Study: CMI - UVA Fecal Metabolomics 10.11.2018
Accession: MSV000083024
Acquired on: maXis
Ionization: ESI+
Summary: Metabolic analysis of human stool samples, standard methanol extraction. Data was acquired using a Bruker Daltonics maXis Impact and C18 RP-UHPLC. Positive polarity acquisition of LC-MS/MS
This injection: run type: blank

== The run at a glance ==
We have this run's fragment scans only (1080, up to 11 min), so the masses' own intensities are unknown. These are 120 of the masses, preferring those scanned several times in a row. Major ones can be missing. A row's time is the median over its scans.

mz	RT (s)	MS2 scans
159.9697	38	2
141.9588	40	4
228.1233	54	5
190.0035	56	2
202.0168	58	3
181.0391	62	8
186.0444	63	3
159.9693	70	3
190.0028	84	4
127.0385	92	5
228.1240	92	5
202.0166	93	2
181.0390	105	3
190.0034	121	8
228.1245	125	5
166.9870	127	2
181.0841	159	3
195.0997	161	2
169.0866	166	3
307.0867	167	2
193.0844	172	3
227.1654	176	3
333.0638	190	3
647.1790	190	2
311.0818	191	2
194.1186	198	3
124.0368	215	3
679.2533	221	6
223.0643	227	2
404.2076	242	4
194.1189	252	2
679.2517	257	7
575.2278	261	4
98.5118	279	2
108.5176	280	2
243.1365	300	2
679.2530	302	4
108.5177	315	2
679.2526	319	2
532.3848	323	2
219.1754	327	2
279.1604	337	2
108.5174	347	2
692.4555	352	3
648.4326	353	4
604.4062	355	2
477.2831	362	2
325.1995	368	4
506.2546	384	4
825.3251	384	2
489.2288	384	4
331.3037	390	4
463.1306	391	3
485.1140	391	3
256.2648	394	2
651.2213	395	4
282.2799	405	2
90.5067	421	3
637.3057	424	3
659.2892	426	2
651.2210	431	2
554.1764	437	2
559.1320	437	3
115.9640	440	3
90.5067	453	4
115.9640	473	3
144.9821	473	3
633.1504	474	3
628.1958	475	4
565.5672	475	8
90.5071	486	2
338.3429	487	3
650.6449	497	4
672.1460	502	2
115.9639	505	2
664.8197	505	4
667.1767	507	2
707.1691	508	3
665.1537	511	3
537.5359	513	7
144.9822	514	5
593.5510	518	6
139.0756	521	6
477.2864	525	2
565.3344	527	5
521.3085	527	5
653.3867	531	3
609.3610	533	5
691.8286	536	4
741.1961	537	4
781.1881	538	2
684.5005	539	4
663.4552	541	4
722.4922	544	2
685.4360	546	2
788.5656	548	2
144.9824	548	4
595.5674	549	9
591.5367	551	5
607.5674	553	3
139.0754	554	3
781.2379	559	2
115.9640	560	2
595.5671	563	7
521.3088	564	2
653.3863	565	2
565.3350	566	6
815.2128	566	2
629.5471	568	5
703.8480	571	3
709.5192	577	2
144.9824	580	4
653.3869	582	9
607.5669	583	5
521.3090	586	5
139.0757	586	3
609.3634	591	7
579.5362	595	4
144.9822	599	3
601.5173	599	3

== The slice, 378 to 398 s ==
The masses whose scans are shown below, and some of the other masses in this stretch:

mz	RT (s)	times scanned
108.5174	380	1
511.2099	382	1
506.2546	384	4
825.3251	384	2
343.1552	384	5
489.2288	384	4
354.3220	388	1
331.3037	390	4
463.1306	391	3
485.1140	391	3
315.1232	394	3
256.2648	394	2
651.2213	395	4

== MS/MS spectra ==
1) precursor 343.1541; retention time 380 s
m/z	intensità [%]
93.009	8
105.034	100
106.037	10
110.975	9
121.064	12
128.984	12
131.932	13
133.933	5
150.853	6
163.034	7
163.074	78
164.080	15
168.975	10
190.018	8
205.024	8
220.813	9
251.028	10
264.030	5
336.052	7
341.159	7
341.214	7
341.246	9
Likely Di(propylene glycol) dibenzoate, CC(COCC(C)OC(=O)c1ccccc1)OC(=O)c1ccccc1 or a close isomer (C20H22O5, [M+H]+). Likely class: Benzene and substituted derivatives.
Fragment ions: 105.034 C7H5O+; 163.074 C10H11O2+
Ranked candidates for C20H22O5 [M+H]+: Di(propylene glycol) dibenzoate, CC(COCC(C)OC(=O)c1ccccc1)OC(=O)c1ccccc1 43%; 3-(2-benzoyloxypropoxy)propyl benzoate, CC(COCCCOC(=O)c1ccccc1)OC(=O)c1ccccc1 12%; 2-(2-benzoyloxypropoxy)propyl benzoate, CC(COC(=O)c1ccccc1)OCC(C)OC(=O)c1ccccc1 11%; 3-(3-benzoyloxypropoxy)propyl benzoate, O=C(OCCCOCCCOC(=O)c1ccccc1)c1ccccc1 11%; none of these 23%

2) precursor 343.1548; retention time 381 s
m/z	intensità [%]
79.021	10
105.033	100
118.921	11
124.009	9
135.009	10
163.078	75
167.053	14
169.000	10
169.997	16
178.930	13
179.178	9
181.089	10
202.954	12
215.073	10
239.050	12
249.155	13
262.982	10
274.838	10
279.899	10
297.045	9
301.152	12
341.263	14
Likely Di(propylene glycol) dibenzoate, CC(COCC(C)OC(=O)c1ccccc1)OC(=O)c1ccccc1 or a close isomer (C20H22O5, [M+H]+). Much of the strong signal is not assigned to this ion.

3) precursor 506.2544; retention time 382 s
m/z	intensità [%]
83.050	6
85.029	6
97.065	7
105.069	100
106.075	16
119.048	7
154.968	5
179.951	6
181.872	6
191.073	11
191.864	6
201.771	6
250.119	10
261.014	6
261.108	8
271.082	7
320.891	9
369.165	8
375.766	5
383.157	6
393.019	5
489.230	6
Ion C30H36NO6+, likely [M+NH4]+ of C30H32O6; structure open. This scan alone may not settle the call.
Fragment ions: 83.050 C5H7O+; 85.029 C4H5O2+; 97.065 C6H9O+; 105.069 C8H9+; 191.073 C14H9N+•; 489.230 C30H33O6+ loss of NH3
Ranked candidates for C30H32O6 [M+NH4]+: Cc1ccc(C2OCC(C3OC(c4ccc(C)cc4)OC4COC(c5ccc(C)cc5)OC43)O2)cc1 14%; none of these 86%

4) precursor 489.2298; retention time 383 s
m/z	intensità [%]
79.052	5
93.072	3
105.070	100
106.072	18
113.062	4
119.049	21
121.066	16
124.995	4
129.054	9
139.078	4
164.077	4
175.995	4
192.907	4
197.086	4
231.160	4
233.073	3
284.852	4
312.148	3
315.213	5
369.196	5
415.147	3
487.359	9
Elutes with scan 3, and together they fit one molecule, C30H32O6, as [M+NH4]+ there and [M+H]+ here. That would make the ion C30H33O6+.
Fragment ions: 105.070 C8H9+; 119.049 C8H7O+; 121.066 C8H9O+; 129.054 C6H9O3+; 315.213 C24H27+

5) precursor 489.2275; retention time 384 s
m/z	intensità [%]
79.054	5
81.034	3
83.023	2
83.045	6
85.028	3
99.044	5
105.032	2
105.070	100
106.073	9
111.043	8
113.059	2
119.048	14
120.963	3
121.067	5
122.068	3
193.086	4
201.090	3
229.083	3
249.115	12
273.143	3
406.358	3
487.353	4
Comes out with scan 3, and the two masses fit one molecule, C30H32O6, as [M+NH4]+ there and [M+H]+ here. The ion is then C30H33O6+.
Fragment ions: 79.054 C6H7+; 99.044 C5H7O2+; 105.070 C8H9+; 111.043 C6H7O2+; 119.048 C8H7O+; 193.086 C11H13O3+

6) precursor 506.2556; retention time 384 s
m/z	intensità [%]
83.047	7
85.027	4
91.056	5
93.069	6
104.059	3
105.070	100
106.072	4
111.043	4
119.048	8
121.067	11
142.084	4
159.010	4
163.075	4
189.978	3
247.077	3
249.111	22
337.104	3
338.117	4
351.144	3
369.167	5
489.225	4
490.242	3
Ion C30H36NO6+, likely [M+NH4]+ of C30H32O6; structure open.
Fragment ions: 93.069 C7H9+; 105.070 C8H9+; 111.043 C6H7O2+; 119.048 C8H7O+; 249.111 C14H17O4+; 489.225 C30H33O6+ loss of NH3
Ranked candidates for C30H32O6 [M+NH4]+: Cc1ccc(C2OCC(C3OC(c4ccc(C)cc4)OC4COC(c5ccc(C)cc5)OC43)O2)cc1 18%; none of these 82%

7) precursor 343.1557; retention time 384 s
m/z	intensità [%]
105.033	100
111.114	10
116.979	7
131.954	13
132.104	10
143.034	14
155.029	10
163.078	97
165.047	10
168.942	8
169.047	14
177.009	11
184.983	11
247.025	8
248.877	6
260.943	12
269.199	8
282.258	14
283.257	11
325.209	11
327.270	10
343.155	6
Likely Di(propylene glycol) dibenzoate, CC(COCC(C)OC(=O)c1ccccc1)OC(=O)c1ccccc1 or a close isomer (C20H22O5, [M+H]+). Much of the strong signal is not assigned to this ion.

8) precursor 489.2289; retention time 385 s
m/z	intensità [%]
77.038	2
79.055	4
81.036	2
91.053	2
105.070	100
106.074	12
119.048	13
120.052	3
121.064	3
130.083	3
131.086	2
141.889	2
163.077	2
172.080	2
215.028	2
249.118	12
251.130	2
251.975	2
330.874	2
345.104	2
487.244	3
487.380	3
Elutes with scan 3, and the two masses fit one molecule, C30H32O6, as [M+NH4]+ there and [M+H]+ here. So this ion is probably C30H33O6+.
Fragment ions: 105.070 C8H9+

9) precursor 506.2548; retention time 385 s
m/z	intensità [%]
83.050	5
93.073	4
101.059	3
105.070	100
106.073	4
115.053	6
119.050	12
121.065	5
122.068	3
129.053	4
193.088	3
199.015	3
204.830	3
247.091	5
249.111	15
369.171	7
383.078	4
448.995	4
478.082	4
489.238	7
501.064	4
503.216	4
Ion C30H36NO6+, likely [M+NH4]+ of C30H32O6; structure open. This scan alone may not settle the call.
Fragment ions: 83.050 C5H7O+; 105.070 C8H9+; 115.053 C9H7+; 119.050 C8H7O+; 121.065 C8H9O+; 249.111 C14H17O4+; 369.171 C22H25O5+
Ranked candidates for C30H32O6 [M+NH4]+: Cc1ccc(C2OCC(C3OC(c4ccc(C)cc4)OC4COC(c5ccc(C)cc5)OC43)O2)cc1 14%; none of these 86%

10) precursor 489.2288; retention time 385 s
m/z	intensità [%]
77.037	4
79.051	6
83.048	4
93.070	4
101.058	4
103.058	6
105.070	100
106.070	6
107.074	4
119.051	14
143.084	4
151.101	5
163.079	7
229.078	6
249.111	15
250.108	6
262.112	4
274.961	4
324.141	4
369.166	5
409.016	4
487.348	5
Elutes with scan 3, and together they fit one molecule, C30H32O6, as [M+NH4]+ there and [M+H]+ here. The ion is then C30H33O6+.
Fragment ions: 83.048 C5H7O+; 93.070 C7H9+; 105.070 C8H9+; 249.111 C14H17O4+; 369.166 C29H21+

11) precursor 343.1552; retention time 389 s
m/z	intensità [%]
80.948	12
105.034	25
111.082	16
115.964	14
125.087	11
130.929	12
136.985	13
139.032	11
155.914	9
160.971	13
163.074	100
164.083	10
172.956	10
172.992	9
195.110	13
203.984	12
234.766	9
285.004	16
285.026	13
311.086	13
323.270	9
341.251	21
Composition C20H23O5+; not identified further. Much of the strong signal is not assigned to this ion.

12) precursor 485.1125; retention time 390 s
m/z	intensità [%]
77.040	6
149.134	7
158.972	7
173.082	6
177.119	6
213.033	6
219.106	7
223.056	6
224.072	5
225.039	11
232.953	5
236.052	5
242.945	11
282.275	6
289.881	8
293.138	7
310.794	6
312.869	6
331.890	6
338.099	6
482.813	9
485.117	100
Tentative composition C23H21F3N2NaO3S+. This ion alone may not settle the call.
Fragment ions: 77.040 C3H6FO+; 177.119 C8H15F2N2+; 293.138 C20H21S+; 485.117 C23H21F3N2NaO3S+ (precursor)

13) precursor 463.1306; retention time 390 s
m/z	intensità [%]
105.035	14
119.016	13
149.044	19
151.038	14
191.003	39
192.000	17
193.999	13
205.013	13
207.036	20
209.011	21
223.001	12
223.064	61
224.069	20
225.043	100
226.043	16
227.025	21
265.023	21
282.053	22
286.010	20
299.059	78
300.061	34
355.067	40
Reads as siloxane background ion.

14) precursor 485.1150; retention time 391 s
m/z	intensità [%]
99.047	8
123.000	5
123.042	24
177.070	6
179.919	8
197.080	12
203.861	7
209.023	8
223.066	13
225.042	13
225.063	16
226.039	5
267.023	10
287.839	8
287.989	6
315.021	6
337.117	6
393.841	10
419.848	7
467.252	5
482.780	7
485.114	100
Tentative composition C23H21F3N2NaO3S+. This ion alone may not settle the call.

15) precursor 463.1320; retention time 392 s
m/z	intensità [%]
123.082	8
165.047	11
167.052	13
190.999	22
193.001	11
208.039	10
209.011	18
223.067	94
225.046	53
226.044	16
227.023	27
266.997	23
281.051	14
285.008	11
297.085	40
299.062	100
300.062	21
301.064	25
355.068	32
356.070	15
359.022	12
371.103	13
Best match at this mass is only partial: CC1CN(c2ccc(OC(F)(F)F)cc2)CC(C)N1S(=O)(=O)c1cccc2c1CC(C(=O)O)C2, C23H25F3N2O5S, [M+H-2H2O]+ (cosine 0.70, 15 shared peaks). No formula scored well.

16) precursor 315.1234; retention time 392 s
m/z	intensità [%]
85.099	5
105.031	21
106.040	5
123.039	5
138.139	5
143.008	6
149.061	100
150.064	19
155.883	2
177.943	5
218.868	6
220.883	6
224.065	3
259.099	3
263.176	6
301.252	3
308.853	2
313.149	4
[M+H]+ of C18H18O5, probably Diethylene glycol dibenzoate, O=C(OCCOCCOC(=O)c1ccccc1)c1ccccc1. This scan alone may not settle the call.
Fragment ions: 149.061 C9H9O2+ (*CCOC(=O)c1ccccc1)
Ranked candidates for C18H18O5 [M+H]+: Diethylene glycol dibenzoate, O=C(OCCOCCOC(=O)c1ccccc1)c1ccccc1 86%; none of these 14%

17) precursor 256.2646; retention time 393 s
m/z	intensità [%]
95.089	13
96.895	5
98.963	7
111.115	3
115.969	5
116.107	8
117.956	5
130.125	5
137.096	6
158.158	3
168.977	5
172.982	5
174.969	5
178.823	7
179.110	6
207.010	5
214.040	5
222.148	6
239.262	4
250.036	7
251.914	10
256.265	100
Composition C16H34NO+; not identified further. This scan alone may not settle the call.

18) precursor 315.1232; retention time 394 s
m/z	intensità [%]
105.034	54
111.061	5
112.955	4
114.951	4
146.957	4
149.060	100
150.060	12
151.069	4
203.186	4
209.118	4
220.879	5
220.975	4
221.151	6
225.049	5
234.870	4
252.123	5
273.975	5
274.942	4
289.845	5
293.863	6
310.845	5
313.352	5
[M+H]+ of C18H18O5; best candidate, uncertain: Diethylene glycol dibenzoate, O=C(OCCOCCOC(=O)c1ccccc1)c1ccccc1. This scan alone may not settle the call.
Fragment ions: 105.034 C7H5O+; 149.060 C9H9O2+
Ranked candidates for C18H18O5 [M+H]+: Diethylene glycol dibenzoate, O=C(OCCOCCOC(=O)c1ccccc1)c1ccccc1 57%; none of these 43%

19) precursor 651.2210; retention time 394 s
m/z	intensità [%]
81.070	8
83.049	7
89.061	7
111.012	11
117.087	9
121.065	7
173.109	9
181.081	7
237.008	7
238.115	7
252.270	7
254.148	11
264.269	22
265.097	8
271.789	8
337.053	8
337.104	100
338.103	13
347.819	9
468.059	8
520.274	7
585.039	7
Tentative composition C36H36NaO10+. This scan alone may not settle the call.
Fragment ions: 81.070 C6H9+; 83.049 C5H7O+; 121.065 C8H9O+; 337.053 C13H14NaO9+

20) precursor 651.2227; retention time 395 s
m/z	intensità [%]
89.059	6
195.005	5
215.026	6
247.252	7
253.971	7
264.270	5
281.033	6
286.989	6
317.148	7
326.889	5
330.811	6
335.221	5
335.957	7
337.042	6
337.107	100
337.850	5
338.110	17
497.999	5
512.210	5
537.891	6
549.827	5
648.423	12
Tentative composition C36H36NaO10+. This scan alone may not settle the call.

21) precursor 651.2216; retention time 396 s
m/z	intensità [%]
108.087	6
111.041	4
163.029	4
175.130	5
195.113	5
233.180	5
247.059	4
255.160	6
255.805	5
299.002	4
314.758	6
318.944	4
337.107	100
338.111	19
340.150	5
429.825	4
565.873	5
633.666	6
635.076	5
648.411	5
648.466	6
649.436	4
Tentative composition C36H36NaO10+.
Fragment ions: 111.041 C4H8NaO2+; 255.160 C14H23O4+

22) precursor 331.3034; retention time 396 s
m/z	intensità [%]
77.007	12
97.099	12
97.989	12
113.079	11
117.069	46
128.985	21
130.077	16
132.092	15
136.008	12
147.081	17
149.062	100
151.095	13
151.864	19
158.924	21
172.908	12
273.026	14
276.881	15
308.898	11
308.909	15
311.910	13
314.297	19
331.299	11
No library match. No formula scored well.

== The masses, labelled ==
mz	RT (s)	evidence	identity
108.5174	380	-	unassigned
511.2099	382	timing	probably [M+Na]+ of the molecule that gives 506.2546 (C30H32O6)
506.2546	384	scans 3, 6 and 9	probably C30H32O6 [M+NH4]+
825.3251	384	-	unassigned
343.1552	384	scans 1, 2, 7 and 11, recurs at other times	likely Di(propylene glycol) dibenzoate or an isomer, C20H22O5 [M+H]+, usually a lab contaminant (perhaps background, or a peak's tail)
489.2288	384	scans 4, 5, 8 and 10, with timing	probably [M+H]+ of the molecule that gives 506.2546 (C30H32O6)
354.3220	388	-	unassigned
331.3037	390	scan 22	unassigned
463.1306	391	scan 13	probably a siloxane background ion
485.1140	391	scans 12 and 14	tentatively C23H21F3N2NaO3S+
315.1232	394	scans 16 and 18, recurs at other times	likely Diethylene glycol dibenzoate, C18H18O5 [M+H]+, usually a lab contaminant (perhaps background, or a peak's tail)
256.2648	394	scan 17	probably C16H34NO+
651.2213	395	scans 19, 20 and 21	tentatively C36H36NaO10+

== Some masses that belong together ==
- At 384 s, 3 masses probably come from one molecule, C30H32O6: 506.2546 [M+NH4]+, 489.2288 [M+H]+ and 511.2099 [M+Na]+.